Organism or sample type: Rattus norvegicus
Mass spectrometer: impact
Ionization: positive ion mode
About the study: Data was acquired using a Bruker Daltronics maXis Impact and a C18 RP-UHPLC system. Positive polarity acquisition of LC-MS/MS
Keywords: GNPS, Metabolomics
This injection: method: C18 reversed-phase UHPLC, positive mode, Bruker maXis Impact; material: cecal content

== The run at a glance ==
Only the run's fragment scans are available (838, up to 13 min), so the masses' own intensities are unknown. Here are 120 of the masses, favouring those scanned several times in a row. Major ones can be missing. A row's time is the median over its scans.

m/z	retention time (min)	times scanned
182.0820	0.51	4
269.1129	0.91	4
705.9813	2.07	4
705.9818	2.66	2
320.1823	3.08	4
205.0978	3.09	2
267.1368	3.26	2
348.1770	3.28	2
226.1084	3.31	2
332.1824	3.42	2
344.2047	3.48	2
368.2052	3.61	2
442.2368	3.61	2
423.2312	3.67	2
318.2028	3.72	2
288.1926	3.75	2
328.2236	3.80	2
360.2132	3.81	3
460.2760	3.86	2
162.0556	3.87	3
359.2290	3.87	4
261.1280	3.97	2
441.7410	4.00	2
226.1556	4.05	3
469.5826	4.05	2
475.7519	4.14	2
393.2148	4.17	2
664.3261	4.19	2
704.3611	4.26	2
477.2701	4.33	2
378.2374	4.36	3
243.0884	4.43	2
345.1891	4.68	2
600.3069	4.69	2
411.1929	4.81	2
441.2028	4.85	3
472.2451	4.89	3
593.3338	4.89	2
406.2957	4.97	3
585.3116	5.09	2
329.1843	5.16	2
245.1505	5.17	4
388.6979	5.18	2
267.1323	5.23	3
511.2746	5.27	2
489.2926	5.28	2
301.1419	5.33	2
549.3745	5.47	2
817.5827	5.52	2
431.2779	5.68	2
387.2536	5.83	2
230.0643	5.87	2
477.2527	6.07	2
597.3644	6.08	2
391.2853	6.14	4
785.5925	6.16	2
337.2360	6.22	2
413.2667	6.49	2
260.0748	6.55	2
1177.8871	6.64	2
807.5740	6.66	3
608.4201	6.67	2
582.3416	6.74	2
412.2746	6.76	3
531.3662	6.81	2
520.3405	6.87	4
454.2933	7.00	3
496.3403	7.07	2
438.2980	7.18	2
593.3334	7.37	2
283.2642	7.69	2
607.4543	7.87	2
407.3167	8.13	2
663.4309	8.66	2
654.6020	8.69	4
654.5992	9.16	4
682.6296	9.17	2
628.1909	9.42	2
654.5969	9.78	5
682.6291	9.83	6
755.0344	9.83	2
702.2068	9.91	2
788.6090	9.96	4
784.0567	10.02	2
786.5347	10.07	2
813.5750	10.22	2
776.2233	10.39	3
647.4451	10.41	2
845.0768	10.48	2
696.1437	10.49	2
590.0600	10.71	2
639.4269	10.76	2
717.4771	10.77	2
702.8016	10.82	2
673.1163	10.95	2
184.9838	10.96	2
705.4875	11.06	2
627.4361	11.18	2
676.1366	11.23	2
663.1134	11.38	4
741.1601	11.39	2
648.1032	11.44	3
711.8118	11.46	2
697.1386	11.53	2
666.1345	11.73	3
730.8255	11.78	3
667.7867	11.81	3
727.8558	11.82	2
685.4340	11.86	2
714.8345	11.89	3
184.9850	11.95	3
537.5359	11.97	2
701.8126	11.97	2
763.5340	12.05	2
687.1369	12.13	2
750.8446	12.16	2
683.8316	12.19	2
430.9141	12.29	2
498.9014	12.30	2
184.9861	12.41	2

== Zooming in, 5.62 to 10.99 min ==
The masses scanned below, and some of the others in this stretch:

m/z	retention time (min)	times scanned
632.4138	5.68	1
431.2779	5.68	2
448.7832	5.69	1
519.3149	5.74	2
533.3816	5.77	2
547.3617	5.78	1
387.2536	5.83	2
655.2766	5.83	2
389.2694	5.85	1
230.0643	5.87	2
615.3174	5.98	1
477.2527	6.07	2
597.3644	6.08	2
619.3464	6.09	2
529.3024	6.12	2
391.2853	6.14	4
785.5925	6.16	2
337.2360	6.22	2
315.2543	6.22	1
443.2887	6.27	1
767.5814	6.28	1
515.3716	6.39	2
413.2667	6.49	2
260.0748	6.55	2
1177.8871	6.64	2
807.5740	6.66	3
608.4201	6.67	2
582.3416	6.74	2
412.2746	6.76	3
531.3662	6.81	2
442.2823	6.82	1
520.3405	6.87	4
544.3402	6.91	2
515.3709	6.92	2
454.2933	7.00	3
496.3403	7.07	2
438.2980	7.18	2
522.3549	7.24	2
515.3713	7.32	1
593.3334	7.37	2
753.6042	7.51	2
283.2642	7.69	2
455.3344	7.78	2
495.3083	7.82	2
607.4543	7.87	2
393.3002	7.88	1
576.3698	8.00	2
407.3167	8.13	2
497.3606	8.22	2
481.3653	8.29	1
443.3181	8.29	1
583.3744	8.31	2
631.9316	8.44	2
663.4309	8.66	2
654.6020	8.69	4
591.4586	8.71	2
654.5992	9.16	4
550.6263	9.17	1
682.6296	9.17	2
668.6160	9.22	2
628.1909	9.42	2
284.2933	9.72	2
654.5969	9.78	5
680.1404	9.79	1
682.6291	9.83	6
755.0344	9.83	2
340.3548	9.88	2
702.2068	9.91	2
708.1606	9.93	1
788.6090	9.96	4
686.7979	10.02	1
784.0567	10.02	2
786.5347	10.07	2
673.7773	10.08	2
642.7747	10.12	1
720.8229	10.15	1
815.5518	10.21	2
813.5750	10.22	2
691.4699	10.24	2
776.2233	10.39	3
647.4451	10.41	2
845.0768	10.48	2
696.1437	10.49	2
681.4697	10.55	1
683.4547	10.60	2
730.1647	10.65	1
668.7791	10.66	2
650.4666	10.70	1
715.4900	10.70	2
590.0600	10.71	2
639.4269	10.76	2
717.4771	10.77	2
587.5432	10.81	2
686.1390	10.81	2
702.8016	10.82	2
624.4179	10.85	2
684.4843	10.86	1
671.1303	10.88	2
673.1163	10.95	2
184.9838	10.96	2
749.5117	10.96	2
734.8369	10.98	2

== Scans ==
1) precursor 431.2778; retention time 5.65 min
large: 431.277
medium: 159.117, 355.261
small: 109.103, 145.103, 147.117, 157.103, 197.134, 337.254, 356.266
The ion is C24H40NaO5+. Estimated probability 0.97.
Fragment ions: 147.117 C11H15+; 159.117 C12H15+; 197.134 C15H17+; 337.254 C24H33O+; 355.261 C22H36NaO2+ loss of C2H4O3; 431.277 precursor

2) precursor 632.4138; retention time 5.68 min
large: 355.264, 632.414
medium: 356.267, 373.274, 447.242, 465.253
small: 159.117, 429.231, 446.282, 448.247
Low-mass fragments fit 159.117 C12H15+. No formula scored well. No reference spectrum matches.

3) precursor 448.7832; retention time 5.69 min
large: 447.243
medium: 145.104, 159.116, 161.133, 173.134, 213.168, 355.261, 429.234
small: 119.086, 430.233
Low-mass fragments fit 173.134 C13H17+, 161.133 C12H17+, 119.086 C9H11+. No formula scored well. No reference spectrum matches.

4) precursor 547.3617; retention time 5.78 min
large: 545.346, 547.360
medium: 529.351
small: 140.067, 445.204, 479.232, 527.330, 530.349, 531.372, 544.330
Best ion formula, uncertain: C30H52NaO7+.

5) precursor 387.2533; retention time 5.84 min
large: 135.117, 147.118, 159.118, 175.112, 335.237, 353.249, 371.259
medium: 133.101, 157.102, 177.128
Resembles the [M+H]+ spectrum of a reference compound (CC(CCC(=O)O)C1CCC2C3CC(=O)C4CC(=O)CCC4(C)C3CCC12C, m/z 389.2686); the precursor differs by -H2. That gives C24H34O4 ([M+H]+). Most simply two fewer hydrogens (one more ring or double bond), position undetermined. The link is tentative.
Fragment ions: 133.101 C10H13+; 135.117 C10H15+; 147.118 C11H15+; 157.102 C12H13+; 159.118 C12H15+; 175.112 C12H15O+; 177.128 C12H17O+

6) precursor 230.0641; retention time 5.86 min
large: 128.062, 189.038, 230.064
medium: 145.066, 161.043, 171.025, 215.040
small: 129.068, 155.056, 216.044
The ion is C13H12NOS+. Estimated probability 0.97.
Fragment ions: 128.062 C10H8+•; 145.066 C10H9O+ loss of C3H3NS; 161.043 C10H9S+ loss of C3H3NO; 189.038 C11H9OS+ loss of C2H3N; 215.040 C12H9NOS+•; 230.064 precursor

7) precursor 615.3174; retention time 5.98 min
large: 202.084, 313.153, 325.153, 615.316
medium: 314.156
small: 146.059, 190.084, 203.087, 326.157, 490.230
Likely Urobilinogen, CCC1=C(C)C(Cc2[nH]c(Cc3[nH]c(CC4NC(=O)C(C)=C4CC)c(C)c3CCC(=O)O)c(CCC(=O)O)c2C)NC1=O (C33H44N4O6, [M+Na]+). Estimated probability 0.72. Likely class: Tetrapyrroles and derivatives.
Fragment ions: 202.084 C10H13NNaO2+; 313.153 C16H22N2NaO3+; 490.230 C26H33N3NaO5+; 615.316 precursor
Structure candidates for C33H44N4O6 [M+Na]+, most likely first: Urobilinogen, CCC1=C(C)C(Cc2[nH]c(Cc3[nH]c(CC4NC(=O)C(C)=C4CC)c(C)c3CCC(=O)O)c(CCC(=O)O)c2C)NC1=O, p=72%; CCC1=C(C)C(Cc2[nH]c(Cc3[nH]c(CC4NC(=O)C(CC)=C4C)c(C)c3CCC(=O)O)c(CCC(=O)O)c2C)NC1=O, p=8%; none of these, p=20%

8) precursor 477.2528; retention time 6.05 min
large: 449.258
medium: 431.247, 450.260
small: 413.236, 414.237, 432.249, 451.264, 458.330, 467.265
Mass differences fit CO to 449.258, CH2O2 to 431.247. No formula scored well. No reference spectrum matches.

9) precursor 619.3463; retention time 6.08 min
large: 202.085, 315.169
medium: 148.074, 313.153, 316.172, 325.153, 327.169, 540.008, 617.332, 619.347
Likely Stercobilinogen, CCC1C(=O)NC(Cc2[nH]c(Cc3[nH]c(CC4NC(=O)C(C)C4CC)c(C)c3CCC(=O)O)c(CCC(=O)O)c2C)C1C (C33H48N4O6, [M+Na]+). Estimated probability 0.71.
Fragment ions: 148.074 C7H11NNaO+; 202.085 C10H13NNaO2+; 619.347 precursor
Structure candidates for C33H48N4O6 [M+Na]+, most likely first: Stercobilinogen, CCC1C(=O)NC(Cc2[nH]c(Cc3[nH]c(CC4NC(=O)C(C)C4CC)c(C)c3CCC(=O)O)c(CCC(=O)O)c2C)C1C, p=71%; none of these, p=29%

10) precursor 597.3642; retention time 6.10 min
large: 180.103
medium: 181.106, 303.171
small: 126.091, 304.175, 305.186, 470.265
Appears at about the same time as scan 9, and the two masses fit one molecule, C33H48N4O6, as [M+Na]+ there and [M+H]+ here. Likely Stercobilinogen, CCC1C(=O)NC(Cc2[nH]c(Cc3[nH]c(CC4NC(=O)C(C)C4CC)c(C)c3CCC(=O)O)c(CCC(=O)O)c2C)C1C (C33H48N4O6, [M+H]+). Estimated probability 0.71. Likely class: Tetrapyrroles and derivatives.
Fragment ions: 180.103 C10H14NO2+; 303.171 C17H23N2O3+; 305.186 C17H25N2O3+
Structure candidates for C33H48N4O6 [M+H]+, most likely first: Stercobilinogen, CCC1C(=O)NC(Cc2[nH]c(Cc3[nH]c(CC4NC(=O)C(C)C4CC)c(C)c3CCC(=O)O)c(CCC(=O)O)c2C)C1C, p=71%; none of these, p=29%

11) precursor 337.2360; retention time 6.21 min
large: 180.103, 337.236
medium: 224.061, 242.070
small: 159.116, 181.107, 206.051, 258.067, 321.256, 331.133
Best ion formula, uncertain: C18H34NaO4+. A better scan would help confirm this.

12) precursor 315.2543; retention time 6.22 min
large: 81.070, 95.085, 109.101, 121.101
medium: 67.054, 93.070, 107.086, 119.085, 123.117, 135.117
Likely formula C18H34O4 ([M+H]+, ion C18H35O4+). A better scan would help confirm this. Estimated probability 0.71.
Fragment ions: 67.054 C5H7+; 81.070 C6H9+; 93.070 C7H9+; 95.085 C7H11+; 107.086 C8H11+; 109.101 C8H13+; 121.101 C9H13+; 123.117 C9H15+; 135.117 C10H15+

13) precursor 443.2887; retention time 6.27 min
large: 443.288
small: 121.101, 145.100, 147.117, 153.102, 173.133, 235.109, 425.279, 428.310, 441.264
Mass differences fit H2O to 425.279. Low-mass fragments fit 173.133 C13H17+, 147.117 C11H15+, 121.101 C9H13+. No formula scored well. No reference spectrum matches.

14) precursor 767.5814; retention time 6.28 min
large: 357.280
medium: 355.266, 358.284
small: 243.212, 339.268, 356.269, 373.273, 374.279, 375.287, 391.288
Likely formula C48H78O7 ([M+H]+, ion C48H79O7+). Estimated probability 0.87. Likely class: Steroids and steroid derivatives.
Fragment ions: 243.212 C18H27+; 339.268 C24H35O+; 355.266 C24H35O2+; 357.280 C24H37O2+; 373.273 C24H37O3+
Structure candidates for C48H78O7 [M+H]+, most likely first: CC(CCC(=O)OC1CCC2(C)C(C1)CC(O)C1C2CCC2(C)C(C(C)CCC(=O)O)CCC12)C1CCC2C3C(O)CC4CC(O)CCC4(C)C3CCC12C, p=12%; CC(CCC(=O)OC1CCC2(C)C(CCC3C2CC(O)C2(C)C(C(C)CCC(=O)O)CCC32)C1)C1CCC2C3CCC4CC(O)CCC4(C)C3CC(O)C12C, p=8%; CC(CCC(=O)O)C1CCC2C3C(O)CC4CC(OC(=O)CCC(C)C5CCC6C7CCC8CC(O)CCC8(C)C7CC(O)C56C)CCC4(C)C3CCC12C, p=3%; CC(CCC(=O)OC1CCC2(C)C(C1)CC(O)C1C2CCC2(C)C(C(C)CCC(=O)O)CCC12)C1CCC2C3CC(O)C4CC(O)CCC4(C)C3CCC12C, p=3%; CC(CCC(=O)OC1CC2CC(O)CCC2(C)C2CCC3(C)C(C(C)CCC(=O)O)CCC3C12)C1CCC2C3C(O)CC4CC(O)CCC4(C)C3CCC12C, p=3%; none of these, p=71%

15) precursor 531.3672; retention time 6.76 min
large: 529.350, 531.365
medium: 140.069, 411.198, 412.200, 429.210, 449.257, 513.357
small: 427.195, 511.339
Likely formula C30H52O6 ([M+Na]+, ion C30H52NaO6+).

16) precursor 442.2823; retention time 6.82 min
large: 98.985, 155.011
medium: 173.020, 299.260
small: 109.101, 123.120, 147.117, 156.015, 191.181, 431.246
Low-mass fragments fit 147.117 C11H15+, 109.101 C8H13+. No formula scored well. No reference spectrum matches.

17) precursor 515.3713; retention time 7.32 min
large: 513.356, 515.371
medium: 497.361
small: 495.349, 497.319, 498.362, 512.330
The ion is C30H52NaO5+.

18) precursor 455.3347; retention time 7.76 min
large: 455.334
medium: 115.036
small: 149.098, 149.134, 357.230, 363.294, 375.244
Best ion formula, uncertain: C24H48NaO6+.

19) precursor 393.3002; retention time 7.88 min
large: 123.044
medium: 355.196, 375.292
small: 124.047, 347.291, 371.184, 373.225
Best ion formula, uncertain: C24H41O4+. This spectrum alone may not be enough to confirm it. Estimated probability 0.68.
Fragment ions: 123.044 C7H7O2+; 375.292 C24H39O3+ loss of H2O
Structure candidates, most likely first: Hyodeoxycholic acid, CC(CCC(=O)O)C1CCC2C3CC(O)C4CC(O)CCC4(C)C3CCC12C as [M+H]+, p=5%; 1beta,3alpha-Dihydroxy-5beta-cholan-24-oic Acid, CC(CCC(=O)O)C1CCC2C3CCC4CC(O)CC(O)C4(C)C3CCC12C as [M+H]+, p=4%; Deoxycholic acid, CC(CCC(=O)O)C1CCC2C3CCC4CC(O)CCC4(C)C3CC(O)C12C as [M+H]+, p=4%; CC(CCC(=O)O)C1CCC(C)C2C(O)CC3CC(O)CCC3(C)C2CC(O)C1 as [M+H-H2O]+, p=4%; CC(CCC(=O)O)C1CCC2C3CCC4CC(O)CCC4(C)C3C(O)CC12C as [M+H]+, p=3%; none of these, p=80%

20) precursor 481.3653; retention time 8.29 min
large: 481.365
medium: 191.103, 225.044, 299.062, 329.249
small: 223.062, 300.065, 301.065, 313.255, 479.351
Best ion formula, uncertain: C30H50NaO3+. A better scan would help confirm this.

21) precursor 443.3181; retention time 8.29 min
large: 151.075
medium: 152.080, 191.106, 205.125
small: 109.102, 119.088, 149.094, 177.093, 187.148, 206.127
Low-mass fragments fit 109.102 C8H13+. No formula scored well. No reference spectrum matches.

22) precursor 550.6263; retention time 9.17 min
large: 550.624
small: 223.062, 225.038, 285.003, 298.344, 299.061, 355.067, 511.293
Reads as siloxane background ion. Estimated probability 0.95.

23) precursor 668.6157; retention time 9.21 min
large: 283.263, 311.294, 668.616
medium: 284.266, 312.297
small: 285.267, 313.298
Best ion formula, uncertain: C41H82NO5+.
Fragment ions: 283.263 C18H35O2+; 311.294 C20H39O2+; 668.616 precursor

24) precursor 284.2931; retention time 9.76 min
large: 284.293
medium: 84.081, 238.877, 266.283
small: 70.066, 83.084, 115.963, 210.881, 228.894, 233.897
Mass differences fit H2O to 266.283. Low-mass fragments fit 84.081 C5H10N+, 70.066 C4H8N+. No formula scored well. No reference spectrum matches.

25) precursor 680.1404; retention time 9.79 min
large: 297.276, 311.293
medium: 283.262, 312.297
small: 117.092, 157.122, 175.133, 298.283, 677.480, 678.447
Low-mass fragments fit 117.092 C6H13O2+. No formula scored well. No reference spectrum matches.

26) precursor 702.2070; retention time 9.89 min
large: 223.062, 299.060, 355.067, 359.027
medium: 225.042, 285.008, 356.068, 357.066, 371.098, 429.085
Reads as siloxane background ion. Estimated probability 0.95.

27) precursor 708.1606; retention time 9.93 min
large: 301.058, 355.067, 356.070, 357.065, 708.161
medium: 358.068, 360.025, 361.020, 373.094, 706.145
Ranked ion formulas (unconfirmed): C20H39NO24P+, score 0.10. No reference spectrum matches.

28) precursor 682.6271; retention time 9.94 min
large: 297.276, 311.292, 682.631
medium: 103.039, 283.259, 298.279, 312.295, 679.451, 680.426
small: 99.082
Low-mass fragments fit 103.039 C4H7O3+, 99.082 C6H11O+. No formula scored well. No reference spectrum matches.

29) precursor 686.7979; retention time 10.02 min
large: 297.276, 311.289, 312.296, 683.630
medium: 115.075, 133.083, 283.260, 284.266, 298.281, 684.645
No formula scored well. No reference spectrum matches.

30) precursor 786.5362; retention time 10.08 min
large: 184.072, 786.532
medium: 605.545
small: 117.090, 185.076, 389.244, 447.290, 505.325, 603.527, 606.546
Best ion formula, uncertain: C42H77NO10P+.

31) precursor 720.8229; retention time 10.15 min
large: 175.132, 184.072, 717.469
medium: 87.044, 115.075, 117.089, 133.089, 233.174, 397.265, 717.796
Low-mass fragments fit 87.044 C4H7O2+. No formula scored well. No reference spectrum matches.

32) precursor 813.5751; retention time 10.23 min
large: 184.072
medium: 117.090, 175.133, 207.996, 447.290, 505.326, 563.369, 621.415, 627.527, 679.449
Best ion formula, uncertain: C44H82N2O9P+.

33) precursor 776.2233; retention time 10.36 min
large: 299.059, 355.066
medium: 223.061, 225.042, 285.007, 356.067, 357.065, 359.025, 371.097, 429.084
Reads as siloxane background ion. Estimated probability 0.95.

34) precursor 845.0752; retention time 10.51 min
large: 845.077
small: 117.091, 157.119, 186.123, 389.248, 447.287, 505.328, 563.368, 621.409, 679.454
No formula scored well. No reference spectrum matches.

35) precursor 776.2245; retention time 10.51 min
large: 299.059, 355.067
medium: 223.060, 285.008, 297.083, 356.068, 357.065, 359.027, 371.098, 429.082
Reads as siloxane background ion. Estimated probability 0.95.

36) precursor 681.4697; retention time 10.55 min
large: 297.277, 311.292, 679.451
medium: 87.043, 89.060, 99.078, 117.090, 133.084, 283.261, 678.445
Low-mass fragments fit 89.060 C4H9O2+, 87.043 C4H7O2+. No formula scored well. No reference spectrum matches.

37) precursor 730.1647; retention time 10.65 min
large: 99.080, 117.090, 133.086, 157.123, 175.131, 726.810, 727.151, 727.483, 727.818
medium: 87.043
No formula scored well. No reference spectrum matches.

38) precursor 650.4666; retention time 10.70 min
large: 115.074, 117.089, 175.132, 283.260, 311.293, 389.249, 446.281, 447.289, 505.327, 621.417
No formula scored well. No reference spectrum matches.

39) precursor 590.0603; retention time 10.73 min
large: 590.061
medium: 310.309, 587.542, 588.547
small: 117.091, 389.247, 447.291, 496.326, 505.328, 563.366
Reads as inorganic or metal-containing ion. Estimated probability 0.80.

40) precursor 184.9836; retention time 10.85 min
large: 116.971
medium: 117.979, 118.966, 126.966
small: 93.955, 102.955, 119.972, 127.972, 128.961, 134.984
Reads as inorganic or metal-containing ion. Estimated probability 0.80.

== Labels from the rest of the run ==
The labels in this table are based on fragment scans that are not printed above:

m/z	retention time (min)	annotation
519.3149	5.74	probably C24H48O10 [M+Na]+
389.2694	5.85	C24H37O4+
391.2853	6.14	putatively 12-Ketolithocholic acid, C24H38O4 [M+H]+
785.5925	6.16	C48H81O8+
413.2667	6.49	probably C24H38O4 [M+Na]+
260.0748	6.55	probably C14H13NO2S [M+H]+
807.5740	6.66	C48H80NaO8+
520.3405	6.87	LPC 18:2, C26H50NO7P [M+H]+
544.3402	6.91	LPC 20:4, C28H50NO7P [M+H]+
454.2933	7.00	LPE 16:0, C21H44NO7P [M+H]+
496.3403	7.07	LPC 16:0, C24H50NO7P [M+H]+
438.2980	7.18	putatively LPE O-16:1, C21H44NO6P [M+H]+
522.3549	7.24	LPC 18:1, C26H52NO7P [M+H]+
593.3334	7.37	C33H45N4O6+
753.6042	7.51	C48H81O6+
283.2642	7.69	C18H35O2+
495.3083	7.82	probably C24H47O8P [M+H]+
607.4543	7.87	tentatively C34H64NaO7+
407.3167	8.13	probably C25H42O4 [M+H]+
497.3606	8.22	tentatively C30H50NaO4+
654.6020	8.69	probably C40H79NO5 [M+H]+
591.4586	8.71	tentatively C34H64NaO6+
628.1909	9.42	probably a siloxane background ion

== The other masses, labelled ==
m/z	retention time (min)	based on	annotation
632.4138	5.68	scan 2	unassigned
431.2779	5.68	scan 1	C24H40NaO5+
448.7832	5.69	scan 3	unassigned
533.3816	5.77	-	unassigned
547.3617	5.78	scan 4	tentatively C30H52NaO7+
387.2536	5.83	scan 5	probably C24H34O4 [M+H]+
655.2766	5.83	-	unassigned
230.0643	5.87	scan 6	C13H12NOS+
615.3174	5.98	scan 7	likely Urobilinogen, C33H44N4O6 [M+Na]+
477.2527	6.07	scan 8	unassigned
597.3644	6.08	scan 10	likely Stercobilinogen, C33H48N4O6 [M+H]+
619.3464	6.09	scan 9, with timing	probably [M+Na]+ of the molecule that gives 597.3644 (likely Stercobilinogen)
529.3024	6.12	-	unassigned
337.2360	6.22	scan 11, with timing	probably [M+Na]+ of the molecule that gives 315.2543 (C18H34O4)
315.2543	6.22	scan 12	probably C18H34O4 [M+H]+
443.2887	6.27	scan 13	unassigned
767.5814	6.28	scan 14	probably C48H78O7 [M+H]+
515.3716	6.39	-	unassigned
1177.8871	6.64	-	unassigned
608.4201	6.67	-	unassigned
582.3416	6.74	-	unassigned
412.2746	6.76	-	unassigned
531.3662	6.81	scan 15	probably C30H52O6 [M+Na]+
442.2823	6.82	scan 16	unassigned
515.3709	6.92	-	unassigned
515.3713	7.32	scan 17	probably C30H52NaO5+
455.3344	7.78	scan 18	tentatively C24H48NaO6+
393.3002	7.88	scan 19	tentatively C24H41O4+
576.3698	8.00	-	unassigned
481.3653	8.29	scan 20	tentatively C30H50NaO3+
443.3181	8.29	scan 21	unassigned
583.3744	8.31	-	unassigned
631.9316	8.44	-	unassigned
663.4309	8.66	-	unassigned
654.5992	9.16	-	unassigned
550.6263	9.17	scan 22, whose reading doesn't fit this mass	unassigned
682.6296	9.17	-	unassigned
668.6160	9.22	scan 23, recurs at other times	tentatively C41H82NO5+ (perhaps background, or a peak's tail)
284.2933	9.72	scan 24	unassigned
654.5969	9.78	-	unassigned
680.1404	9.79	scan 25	unassigned
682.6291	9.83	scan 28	unassigned
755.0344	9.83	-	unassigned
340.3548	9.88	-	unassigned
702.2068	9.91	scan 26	probably a siloxane background ion
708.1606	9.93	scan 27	unassigned
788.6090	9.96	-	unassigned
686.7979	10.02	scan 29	unassigned
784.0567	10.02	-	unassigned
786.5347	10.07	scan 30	tentatively C42H77NO10P+
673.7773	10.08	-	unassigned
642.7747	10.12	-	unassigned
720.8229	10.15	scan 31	unassigned
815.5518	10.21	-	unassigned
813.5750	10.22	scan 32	tentatively C44H82N2O9P+
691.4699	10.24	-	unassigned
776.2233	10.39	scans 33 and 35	probably a siloxane background ion
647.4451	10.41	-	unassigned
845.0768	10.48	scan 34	unassigned
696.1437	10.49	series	probably a PEG-type polymer or detergent, in a series with steps of C2H4O
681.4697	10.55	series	probably a PEG-type polymer or detergent, in a series with steps of C2H4O
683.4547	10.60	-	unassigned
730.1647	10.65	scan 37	unassigned
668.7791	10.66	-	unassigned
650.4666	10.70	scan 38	unassigned
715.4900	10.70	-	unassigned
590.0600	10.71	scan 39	probably an inorganic or metal-containing ion
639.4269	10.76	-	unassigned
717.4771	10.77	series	probably a PEG-type polymer or detergent, in a series with steps of C2H4O
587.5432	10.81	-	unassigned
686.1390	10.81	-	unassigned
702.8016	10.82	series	probably a PEG-type polymer or detergent, in a series with steps of C2H4O
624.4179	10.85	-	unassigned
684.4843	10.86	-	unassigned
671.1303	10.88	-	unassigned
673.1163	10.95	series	probably a PEG-type polymer or detergent, in a series with steps of C2H4O
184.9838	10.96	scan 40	probably an inorganic or metal-containing ion
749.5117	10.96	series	probably a PEG-type polymer or detergent, in a series with steps of C2H4O
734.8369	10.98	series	probably a PEG-type polymer or detergent, in a series with steps of C2H4O

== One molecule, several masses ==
- At 6.08 min, 2 masses probably come from one molecule, likely Stercobilinogen (C33H48N4O6): 597.3644 [M+H]+ and 619.3464 [M+Na]+.
- At 6.22 min, 2 masses probably come from one molecule, C18H34O4: 315.2543 [M+H]+ and 337.2360 [M+Na]+.